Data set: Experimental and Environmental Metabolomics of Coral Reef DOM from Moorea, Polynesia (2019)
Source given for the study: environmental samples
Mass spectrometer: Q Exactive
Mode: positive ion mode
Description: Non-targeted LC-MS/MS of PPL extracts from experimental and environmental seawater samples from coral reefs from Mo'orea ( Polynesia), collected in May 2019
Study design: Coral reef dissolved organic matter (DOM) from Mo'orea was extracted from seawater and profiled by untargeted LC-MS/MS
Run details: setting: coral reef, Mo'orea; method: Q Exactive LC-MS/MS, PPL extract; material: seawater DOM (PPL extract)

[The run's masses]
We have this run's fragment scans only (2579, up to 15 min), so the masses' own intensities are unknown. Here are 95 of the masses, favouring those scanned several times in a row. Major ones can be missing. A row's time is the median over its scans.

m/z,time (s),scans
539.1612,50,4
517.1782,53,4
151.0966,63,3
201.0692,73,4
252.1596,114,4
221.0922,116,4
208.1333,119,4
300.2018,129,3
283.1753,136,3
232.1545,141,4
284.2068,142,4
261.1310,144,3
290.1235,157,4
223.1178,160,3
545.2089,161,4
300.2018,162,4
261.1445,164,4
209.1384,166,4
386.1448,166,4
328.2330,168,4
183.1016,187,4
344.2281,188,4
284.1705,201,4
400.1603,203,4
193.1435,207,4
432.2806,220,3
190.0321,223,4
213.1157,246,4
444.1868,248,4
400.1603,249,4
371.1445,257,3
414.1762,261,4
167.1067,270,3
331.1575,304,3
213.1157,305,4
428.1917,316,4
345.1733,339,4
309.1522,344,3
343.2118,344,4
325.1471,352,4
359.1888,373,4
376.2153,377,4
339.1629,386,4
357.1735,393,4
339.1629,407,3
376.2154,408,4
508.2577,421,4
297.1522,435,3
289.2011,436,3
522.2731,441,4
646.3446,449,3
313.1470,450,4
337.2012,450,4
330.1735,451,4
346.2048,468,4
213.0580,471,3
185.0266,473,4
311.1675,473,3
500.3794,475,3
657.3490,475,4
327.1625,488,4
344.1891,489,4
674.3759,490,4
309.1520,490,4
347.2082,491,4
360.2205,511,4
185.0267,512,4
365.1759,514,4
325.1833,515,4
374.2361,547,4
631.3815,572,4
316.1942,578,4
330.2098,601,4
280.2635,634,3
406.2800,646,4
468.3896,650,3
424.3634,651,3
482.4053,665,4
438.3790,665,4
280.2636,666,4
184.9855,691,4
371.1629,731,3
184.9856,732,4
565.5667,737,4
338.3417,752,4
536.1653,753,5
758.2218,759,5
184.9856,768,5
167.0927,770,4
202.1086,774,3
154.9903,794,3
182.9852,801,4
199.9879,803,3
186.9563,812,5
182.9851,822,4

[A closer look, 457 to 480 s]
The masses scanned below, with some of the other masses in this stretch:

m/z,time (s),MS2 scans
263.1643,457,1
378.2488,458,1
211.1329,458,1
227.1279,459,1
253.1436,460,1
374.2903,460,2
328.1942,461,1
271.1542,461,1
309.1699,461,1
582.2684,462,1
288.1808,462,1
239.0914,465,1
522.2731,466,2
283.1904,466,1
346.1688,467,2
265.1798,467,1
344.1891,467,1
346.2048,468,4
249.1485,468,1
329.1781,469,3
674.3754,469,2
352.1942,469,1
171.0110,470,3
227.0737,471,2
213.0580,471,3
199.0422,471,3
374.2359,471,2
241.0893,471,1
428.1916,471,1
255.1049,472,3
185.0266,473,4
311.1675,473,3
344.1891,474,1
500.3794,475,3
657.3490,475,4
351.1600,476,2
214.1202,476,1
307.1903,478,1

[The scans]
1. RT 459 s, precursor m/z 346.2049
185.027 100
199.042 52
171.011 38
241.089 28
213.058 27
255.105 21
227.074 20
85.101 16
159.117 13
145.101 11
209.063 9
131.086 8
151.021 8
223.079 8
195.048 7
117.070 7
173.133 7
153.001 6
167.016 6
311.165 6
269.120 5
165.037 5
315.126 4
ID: Best ion formula, uncertain: C17H32NO4S+. Confidence 0.75.
Annotated peaks:
  85.101 C6H13+
  117.070 C9H9+
  131.086 C10H11+
  145.101 C11H13+
  151.021 C8H7OS+
  153.001 C7H5O2S+
  159.117 C12H15+
  165.037 C9H9OS+
  167.016 C8H7O2S+
  171.011 C7H7O3S+
  173.133 C13H17+
  185.027 C8H9O3S+
  269.120 C14H21O3S+

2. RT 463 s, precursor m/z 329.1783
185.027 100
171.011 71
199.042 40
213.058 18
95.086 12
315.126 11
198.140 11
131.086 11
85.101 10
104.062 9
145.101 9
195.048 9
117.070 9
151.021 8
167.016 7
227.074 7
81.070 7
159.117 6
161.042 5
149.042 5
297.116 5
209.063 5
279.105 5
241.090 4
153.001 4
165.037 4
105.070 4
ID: Ion C17H29O4S+, likely [M+H]+ of C17H28O4S; structure open. Confidence 0.94.
Ranked candidates for C17H28O4S [M+H]+:
  O=S(=O)(O)c1ccc(CCCCCCCCCCCO)cc1 (in silico) (0.12)
  other (0.88)
Annotated peaks:
  81.070 C6H9+
  85.101 C6H13+
  95.086 C7H11+
  105.070 C8H9+
  117.070 C9H9+
  131.086 C10H11+
  145.101 C11H13+
  149.042 C9H9S+
  151.021 C8H7OS+
  153.001 C7H5O2S+
  159.117 C12H15+
  161.042 C10H9S+
  165.037 C9H9OS+
  167.016 C8H7O2S+
  171.011 C7H7O3S+
  185.027 C8H9O3S+
  198.140 C15H18+•
  199.042 C9H11O3S+
  213.058 C10H13O3S+
  227.074 C11H15O3S+
  241.090 C12H17O3S+ loss of C5H12O

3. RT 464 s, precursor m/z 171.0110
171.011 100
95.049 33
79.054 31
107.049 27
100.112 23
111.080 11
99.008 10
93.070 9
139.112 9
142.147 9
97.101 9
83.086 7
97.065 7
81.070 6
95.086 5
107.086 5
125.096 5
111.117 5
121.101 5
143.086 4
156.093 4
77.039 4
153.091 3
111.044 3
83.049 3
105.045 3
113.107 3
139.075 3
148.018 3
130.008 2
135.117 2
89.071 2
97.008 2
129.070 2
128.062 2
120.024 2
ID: Best ion formula, uncertain: C7H7O3S+.

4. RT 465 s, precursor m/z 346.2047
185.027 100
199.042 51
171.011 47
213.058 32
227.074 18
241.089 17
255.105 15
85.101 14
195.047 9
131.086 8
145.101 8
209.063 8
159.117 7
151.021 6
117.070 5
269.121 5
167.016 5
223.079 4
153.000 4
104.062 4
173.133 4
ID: Comes out with scan 2, and together they fit one molecule, C17H28O4S, as [M+H]+ there and [M+NH4]+ here. The ion is then C17H32NO4S+.
Annotated peaks:
  85.101 C6H13+
  117.070 C9H9+
  131.086 C10H11+
  145.101 C11H13+
  151.021 C8H7OS+
  153.000 C7H5O2S+
  159.117 C12H15+
  167.016 C8H7O2S+
  171.011 C7H7O3S+
  173.133 C13H17+
  185.027 C8H9O3S+
  269.121 C14H21O3S+

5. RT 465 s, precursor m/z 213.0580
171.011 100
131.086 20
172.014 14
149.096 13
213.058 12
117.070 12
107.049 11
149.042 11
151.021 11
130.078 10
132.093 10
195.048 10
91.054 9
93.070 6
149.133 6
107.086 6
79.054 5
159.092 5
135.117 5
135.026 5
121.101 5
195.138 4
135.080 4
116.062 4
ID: Best ion formula, uncertain: C10H13O3S+. Confidence 0.79.
Annotated peaks:
  79.054 C6H7+
  91.054 C7H7+
  93.070 C7H9+
  107.049 C7H7O+
  107.086 C8H11+
  117.070 C9H9+ loss of CH4O3S
  121.101 C9H13+ loss of CO3S
  130.078 C10H10+•
  131.086 C10H11+ loss of H2O3S
  132.093 C10H12+•
  135.026 C8H7S+ loss of C2H6O3
  135.080 C9H11O+ loss of CH2O2S
  149.042 C9H9S+ loss of CH2O2 + H2O
  149.096 C10H13O+ loss of O2S
  151.021 C8H7OS+ loss of C2H6O2
  171.011 C7H7O3S+ loss of C3H6
  195.048 C10H11O2S+ loss of H2O
  213.058 C10H13O3S+ (precursor)

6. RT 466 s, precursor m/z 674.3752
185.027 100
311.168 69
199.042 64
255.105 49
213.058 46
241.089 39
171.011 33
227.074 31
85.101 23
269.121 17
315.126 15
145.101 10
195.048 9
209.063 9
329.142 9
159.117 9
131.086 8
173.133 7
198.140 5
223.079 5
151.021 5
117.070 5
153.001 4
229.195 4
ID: Comes out with scan 2, and together they fit one molecule, C17H28O4S, as [M+H]+ there and [2M+NH4]+ here. So this ion is probably C34H60NO8S2+.
Annotated peaks:
  85.101 C6H13+
  117.070 C9H9+
  131.086 C10H11+
  145.101 C11H13+
  151.021 C8H7OS+
  153.001 C7H5O2S+
  159.117 C12H15+
  171.011 C7H7O3S+
  173.133 C13H17+
  185.027 C8H9O3S+
  195.048 C10H11O2S+
  199.042 C9H11O3S+
  209.063 C11H13O2S+
  213.058 C10H13O3S+
  223.079 C12H15O2S+
  227.074 C11H15O3S+
  229.195 C17H25+
  241.089 C12H17O3S+
  255.105 C13H19O3S+
  269.121 C14H21O3S+
  311.168 C17H27O3S+
  315.126 C15H23O5S+
  329.142 C16H25O5S+

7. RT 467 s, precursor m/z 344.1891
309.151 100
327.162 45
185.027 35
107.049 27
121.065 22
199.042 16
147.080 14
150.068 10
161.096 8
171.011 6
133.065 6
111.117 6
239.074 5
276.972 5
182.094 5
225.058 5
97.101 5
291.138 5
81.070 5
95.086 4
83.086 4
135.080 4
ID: Ion C17H30NO4S+, likely [M+NH4]+ of C17H26O4S; structure open. Confidence 0.88.
Annotated peaks:
  81.070 C6H9+
  83.086 C6H11+
  95.086 C7H11+
  97.101 C7H13+
  107.049 C7H7O+
  111.117 C8H15+
  121.065 C8H9O+
  133.065 C9H9O+
  135.080 C9H11O+
  147.080 C10H11O+
  161.096 C11H13O+
  171.011 C7H7O3S+
  185.027 C8H9O3S+
  199.042 C9H11O3S+
  327.162 C17H27O4S+ loss of NH3

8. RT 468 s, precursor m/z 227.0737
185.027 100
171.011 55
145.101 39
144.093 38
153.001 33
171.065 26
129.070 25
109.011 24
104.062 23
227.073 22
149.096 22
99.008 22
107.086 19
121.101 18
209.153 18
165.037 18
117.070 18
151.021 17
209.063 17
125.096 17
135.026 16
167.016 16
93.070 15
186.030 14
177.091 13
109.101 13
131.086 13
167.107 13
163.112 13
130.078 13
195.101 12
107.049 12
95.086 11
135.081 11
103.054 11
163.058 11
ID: Ion C11H15O3S+, likely [M+H]+ of C11H14O3S; structure open. Confidence 0.85.
Annotated peaks:
  93.070 C7H9+
  95.086 C7H11+
  99.008 C4H3O3+
  103.054 C8H7+
  104.062 C8H8+•
  107.049 C7H7O+
  107.086 C8H11+
  109.011 C6H5S+
  109.101 C8H13+
  117.070 C9H9+
  121.101 C9H13+
  125.096 C8H13O+
  129.070 C10H9+
  130.078 C10H10+•
  131.086 C10H11+ loss of CH4O3S
  135.026 C8H7S+ loss of C3H8O3
  135.081 C9H11O+ loss of C2H4O2S
  144.093 C11H12+•
  145.101 C11H13+ loss of H2O3S
  149.096 C10H13O+ loss of CH2O2S
  151.021 C8H7OS+ loss of C3H8O2
  153.001 C7H5O2S+ loss of C4H10O
  163.058 C10H11S+ loss of CH2O2 + H2O
  163.112 C11H15O+ loss of O2S
  165.037 C9H9OS+ loss of C2H6O2
  167.016 C8H7O2S+ loss of C3H8O
  167.107 C10H15O2+ loss of COS
  171.011 C7H7O3S+ loss of C4H8
  177.091 C11H13O2+ loss of H2OS
  185.027 C8H9O3S+ loss of C3H6
  195.101 C11H15O3+ loss of S
  209.063 C11H13O2S+ loss of H2O
  227.073 C11H15O3S+ (precursor)

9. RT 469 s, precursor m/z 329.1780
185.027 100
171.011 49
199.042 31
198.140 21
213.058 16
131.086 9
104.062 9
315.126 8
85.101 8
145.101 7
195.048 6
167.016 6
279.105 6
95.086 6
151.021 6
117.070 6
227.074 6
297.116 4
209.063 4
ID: Ion C17H29O4S+, likely [M+H]+ of C17H28O4S; structure open. Confidence 0.94.
Ranked candidates for C17H28O4S [M+H]+:
  O=S(=O)(O)c1ccc(CCCCCCCCCCCO)cc1 (in silico) (0.12)
  other (0.88)
Annotated peaks:
  85.101 C6H13+
  95.086 C7H11+
  117.070 C9H9+
  131.086 C10H11+
  145.101 C11H13+
  151.021 C8H7OS+
  167.016 C8H7O2S+
  171.011 C7H7O3S+
  185.027 C8H9O3S+
  198.140 C15H18+•
  199.042 C9H11O3S+
  213.058 C10H13O3S+
  227.074 C11H15O3S+

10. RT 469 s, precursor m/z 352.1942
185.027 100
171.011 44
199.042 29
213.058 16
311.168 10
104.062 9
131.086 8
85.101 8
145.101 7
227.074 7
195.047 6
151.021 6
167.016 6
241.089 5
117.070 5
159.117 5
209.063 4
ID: Best ion formula, uncertain: C19H30NO3S+. Confidence 0.85.
Annotated peaks:
  85.101 C6H13+
  117.070 C9H9+
  131.086 C10H11+
  145.101 C11H13+
  151.021 C8H7OS+
  159.117 C12H15+
  167.016 C8H7O2S+
  171.011 C7H7O3S+
  185.027 C8H9O3S+
  195.047 C10H11O2S+
  199.042 C9H11O3S+
  209.063 C11H13O2S+
  213.058 C10H13O3S+
  227.074 C11H15O3S+
  241.089 C12H17O3S+
  311.168 C17H27O3S+ loss of C2H3N

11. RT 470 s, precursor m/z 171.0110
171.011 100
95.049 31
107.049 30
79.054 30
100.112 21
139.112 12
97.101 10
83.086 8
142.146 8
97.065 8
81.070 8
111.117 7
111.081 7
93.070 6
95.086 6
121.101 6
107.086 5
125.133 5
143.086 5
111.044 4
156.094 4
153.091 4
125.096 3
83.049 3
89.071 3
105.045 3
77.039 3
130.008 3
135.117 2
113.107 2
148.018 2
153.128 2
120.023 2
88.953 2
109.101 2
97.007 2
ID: Best ion formula, uncertain: C7H7O3S+.

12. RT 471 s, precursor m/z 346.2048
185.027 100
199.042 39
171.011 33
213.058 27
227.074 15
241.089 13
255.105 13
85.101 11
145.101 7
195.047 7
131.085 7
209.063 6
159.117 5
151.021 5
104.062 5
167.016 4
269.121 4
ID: Comes out with scan 2, and the two masses fit one molecule, C17H28O4S, as [M+H]+ there and [M+NH4]+ here. That would make the ion C17H32NO4S+.
Annotated peaks:
  85.101 C6H13+
  131.085 C10H11+
  145.101 C11H13+
  151.021 C8H7OS+
  159.117 C12H15+
  167.016 C8H7O2S+
  171.011 C7H7O3S+
  185.027 C8H9O3S+
  269.121 C14H21O3S+

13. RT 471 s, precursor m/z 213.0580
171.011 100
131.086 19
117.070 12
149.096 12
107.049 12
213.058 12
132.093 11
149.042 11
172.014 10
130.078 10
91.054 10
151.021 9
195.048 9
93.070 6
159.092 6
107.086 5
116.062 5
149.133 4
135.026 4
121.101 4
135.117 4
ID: Best ion formula, uncertain: C10H13O3S+. Confidence 0.79.
Annotated peaks:
  91.054 C7H7+
  93.070 C7H9+
  107.049 C7H7O+
  107.086 C8H11+
  117.070 C9H9+ loss of CH4O3S
  121.101 C9H13+ loss of CO3S
  131.086 C10H11+ loss of H2O3S
  132.093 C10H12+•
  135.026 C8H7S+ loss of C2H6O3
  149.042 C9H9S+ loss of CH2O2 + H2O
  149.096 C10H13O+ loss of O2S
  151.021 C8H7OS+ loss of C2H6O2
  171.011 C7H7O3S+ loss of C3H6
  195.048 C10H11O2S+ loss of H2O
  213.058 C10H13O3S+ (precursor)

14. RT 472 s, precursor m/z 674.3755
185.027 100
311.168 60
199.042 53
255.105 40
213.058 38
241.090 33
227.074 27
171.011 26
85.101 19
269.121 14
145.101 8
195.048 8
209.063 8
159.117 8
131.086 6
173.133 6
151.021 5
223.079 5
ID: Appears at about the same time as scan 2, and together they fit one molecule, C17H28O4S, as [M+H]+ there and [2M+NH4]+ here. So this ion is probably C34H60NO8S2+.
Annotated peaks:
  85.101 C6H13+
  131.086 C10H11+
  145.101 C11H13+
  151.021 C8H7OS+
  159.117 C12H15+
  171.011 C7H7O3S+
  173.133 C13H17+
  185.027 C8H9O3S+
  195.048 C10H11O2S+
  199.042 C9H11O3S+
  209.063 C11H13O2S+
  213.058 C10H13O3S+
  223.079 C12H15O2S+
  227.074 C11H15O3S+
  241.090 C12H17O3S+
  255.105 C13H19O3S+
  269.121 C14H21O3S+
  311.168 C17H27O3S+

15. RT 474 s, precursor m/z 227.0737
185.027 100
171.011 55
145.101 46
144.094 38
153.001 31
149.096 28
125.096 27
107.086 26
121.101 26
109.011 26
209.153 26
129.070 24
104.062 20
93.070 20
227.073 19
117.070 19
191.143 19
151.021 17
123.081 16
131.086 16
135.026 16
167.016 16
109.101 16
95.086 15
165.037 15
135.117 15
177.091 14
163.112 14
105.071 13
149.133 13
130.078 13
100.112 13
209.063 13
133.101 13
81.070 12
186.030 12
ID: Ion C11H15O3S+, likely [M+H]+ of C11H14O3S; structure open. Confidence 0.85.
Annotated peaks:
  81.070 C6H9+
  93.070 C7H9+
  95.086 C7H11+
  104.062 C8H8+•
  107.086 C8H11+
  109.011 C6H5S+
  109.101 C8H13+
  117.070 C9H9+
  121.101 C9H13+
  123.081 C8H11O+
  125.096 C8H13O+
  129.070 C10H9+
  130.078 C10H10+•
  131.086 C10H11+ loss of CH4O3S
  133.101 C10H13+ loss of CH2O3S
  135.026 C8H7S+ loss of C3H8O3
  135.117 C10H15+ loss of CO3S
  144.094 C11H12+•
  145.101 C11H13+ loss of H2O3S
  149.096 C10H13O+ loss of CH2O2S
  151.021 C8H7OS+ loss of C3H8O2
  153.001 C7H5O2S+ loss of C4H10O
  163.112 C11H15O+ loss of O2S
  165.037 C9H9OS+ loss of C2H6O2
  167.016 C8H7O2S+ loss of C3H8O
  171.011 C7H7O3S+ loss of C4H8
  177.091 C11H13O2+ loss of H2OS
  185.027 C8H9O3S+ loss of C3H6
  209.063 C11H13O2S+ loss of H2O
  227.073 C11H15O3S+ (precursor)

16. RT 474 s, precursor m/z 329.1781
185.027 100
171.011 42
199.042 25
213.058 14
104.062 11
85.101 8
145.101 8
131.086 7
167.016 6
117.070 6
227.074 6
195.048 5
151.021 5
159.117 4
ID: Ion formula C17H29O4S+; adduct and structure open. Confidence 0.95.
Annotated peaks:
  85.101 C6H13+
  104.062 C8H8+•
  117.070 C9H9+
  131.086 C10H11+
  145.101 C11H13+
  151.021 C8H7OS+
  159.117 C12H15+
  167.016 C8H7O2S+
  171.011 C7H7O3S+
  185.027 C8H9O3S+
  199.042 C9H11O3S+
  213.058 C10H13O3S+
  227.074 C11H15O3S+

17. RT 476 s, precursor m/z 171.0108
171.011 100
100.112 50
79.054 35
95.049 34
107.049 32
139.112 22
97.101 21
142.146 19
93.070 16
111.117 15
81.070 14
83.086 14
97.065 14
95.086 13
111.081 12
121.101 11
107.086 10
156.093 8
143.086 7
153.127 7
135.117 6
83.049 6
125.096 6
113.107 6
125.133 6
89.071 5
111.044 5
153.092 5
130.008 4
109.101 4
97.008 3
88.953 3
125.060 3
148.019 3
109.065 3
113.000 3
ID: Best ion formula, uncertain: C7H7O3S+. Some main peaks are unassigned, so the spectrum may be mixed.

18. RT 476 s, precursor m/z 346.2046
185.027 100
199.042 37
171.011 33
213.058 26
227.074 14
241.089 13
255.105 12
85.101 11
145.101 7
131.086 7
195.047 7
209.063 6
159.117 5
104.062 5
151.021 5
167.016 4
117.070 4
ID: This mass peaks at the same time as that of scan 2, and the two masses fit one molecule, C17H28O4S, as [M+H]+ there and [M+NH4]+ here. The ion is then C17H32NO4S+.
Annotated peaks:
  85.101 C6H13+
  117.070 C9H9+
  131.086 C10H11+
  145.101 C11H13+
  151.021 C8H7OS+
  159.117 C12H15+
  167.016 C8H7O2S+
  171.011 C7H7O3S+
  185.027 C8H9O3S+

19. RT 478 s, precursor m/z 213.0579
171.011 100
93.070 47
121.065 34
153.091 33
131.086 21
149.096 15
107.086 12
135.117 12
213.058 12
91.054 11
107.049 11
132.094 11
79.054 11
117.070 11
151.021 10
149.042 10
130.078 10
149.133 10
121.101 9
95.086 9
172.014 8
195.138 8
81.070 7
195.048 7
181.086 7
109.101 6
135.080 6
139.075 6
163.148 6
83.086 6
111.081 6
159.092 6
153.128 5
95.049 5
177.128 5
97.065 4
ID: Best ion formula, uncertain: C10H13O3S+. Confidence 0.79.
Annotated peaks:
  79.054 C6H7+
  81.070 C6H9+
  83.086 C6H11+
  91.054 C7H7+
  93.070 C7H9+
  95.049 C6H7O+
  95.086 C7H11+
  97.065 C6H9O+
  107.049 C7H7O+
  107.086 C8H11+
  109.101 C8H13+
  111.081 C7H11O+
  117.070 C9H9+ loss of CH4O3S
  121.065 C8H9O+ loss of C2H4O2S
  121.101 C9H13+ loss of CO3S
  131.086 C10H11+ loss of H2O3S
  132.094 C10H12+•
  135.080 C9H11O+ loss of CH2O2S
  139.075 C8H11O2+ loss of C2H2OS
  149.042 C9H9S+ loss of CH2O2 + H2O
  149.096 C10H13O+ loss of O2S
  151.021 C8H7OS+ loss of C2H6O2
  153.091 C9H13O2+ loss of COS
  171.011 C7H7O3S+ loss of C3H6
  181.086 C10H13O3+ loss of S
  195.048 C10H11O2S+ loss of H2O
  213.058 C10H13O3S+ (precursor)

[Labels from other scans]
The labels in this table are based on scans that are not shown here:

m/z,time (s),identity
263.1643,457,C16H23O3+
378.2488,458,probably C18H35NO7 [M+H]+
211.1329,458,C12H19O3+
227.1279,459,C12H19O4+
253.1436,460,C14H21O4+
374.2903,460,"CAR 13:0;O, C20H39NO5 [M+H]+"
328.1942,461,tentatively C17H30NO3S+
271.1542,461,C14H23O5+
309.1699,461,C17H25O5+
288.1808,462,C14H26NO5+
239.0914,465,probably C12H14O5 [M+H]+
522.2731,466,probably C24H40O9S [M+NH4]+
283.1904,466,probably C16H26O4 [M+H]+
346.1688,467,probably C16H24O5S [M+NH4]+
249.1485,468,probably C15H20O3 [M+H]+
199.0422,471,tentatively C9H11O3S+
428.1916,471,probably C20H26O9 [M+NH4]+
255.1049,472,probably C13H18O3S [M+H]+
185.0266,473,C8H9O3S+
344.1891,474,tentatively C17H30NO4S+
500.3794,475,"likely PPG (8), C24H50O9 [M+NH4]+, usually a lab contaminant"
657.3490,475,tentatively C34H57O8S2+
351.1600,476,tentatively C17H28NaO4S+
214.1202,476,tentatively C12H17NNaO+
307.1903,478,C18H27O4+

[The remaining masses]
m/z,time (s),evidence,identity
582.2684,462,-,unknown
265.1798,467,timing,probably [M+H-H2O]+ of the molecule that gives 283.1904 (C16H26O4)
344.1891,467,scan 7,probably C17H26O4S [M+NH4]+
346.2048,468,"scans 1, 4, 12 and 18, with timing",probably [M+NH4]+ of the molecule that gives 329.1781 (C17H28O4S)
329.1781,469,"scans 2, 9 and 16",probably C17H28O4S [M+H]+
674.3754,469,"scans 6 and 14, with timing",probably [2M+NH4]+ of the molecule that gives 329.1781 (C17H28O4S)
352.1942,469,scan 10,tentatively C19H30NO3S+
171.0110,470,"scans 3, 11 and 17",tentatively C7H7O3S+
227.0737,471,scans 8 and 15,probably C11H14O3S [M+H]+
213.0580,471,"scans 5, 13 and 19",tentatively C10H13O3S+
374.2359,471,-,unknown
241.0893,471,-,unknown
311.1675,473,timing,probably [M+H-H2O]+ of the molecule that gives 329.1781 (C17H28O4S)

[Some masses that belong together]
- At 466 s, 2 masses probably come from one molecule, C16H26O4: 283.1904 [M+H]+ and 265.1798 [M+H-H2O]+.
- At 469 s, 4 masses probably come from one molecule, C17H28O4S: 329.1781 [M+H]+, 346.2048 [M+NH4]+, 311.1675 [M+H-H2O]+ and 674.3754 [2M+NH4]+.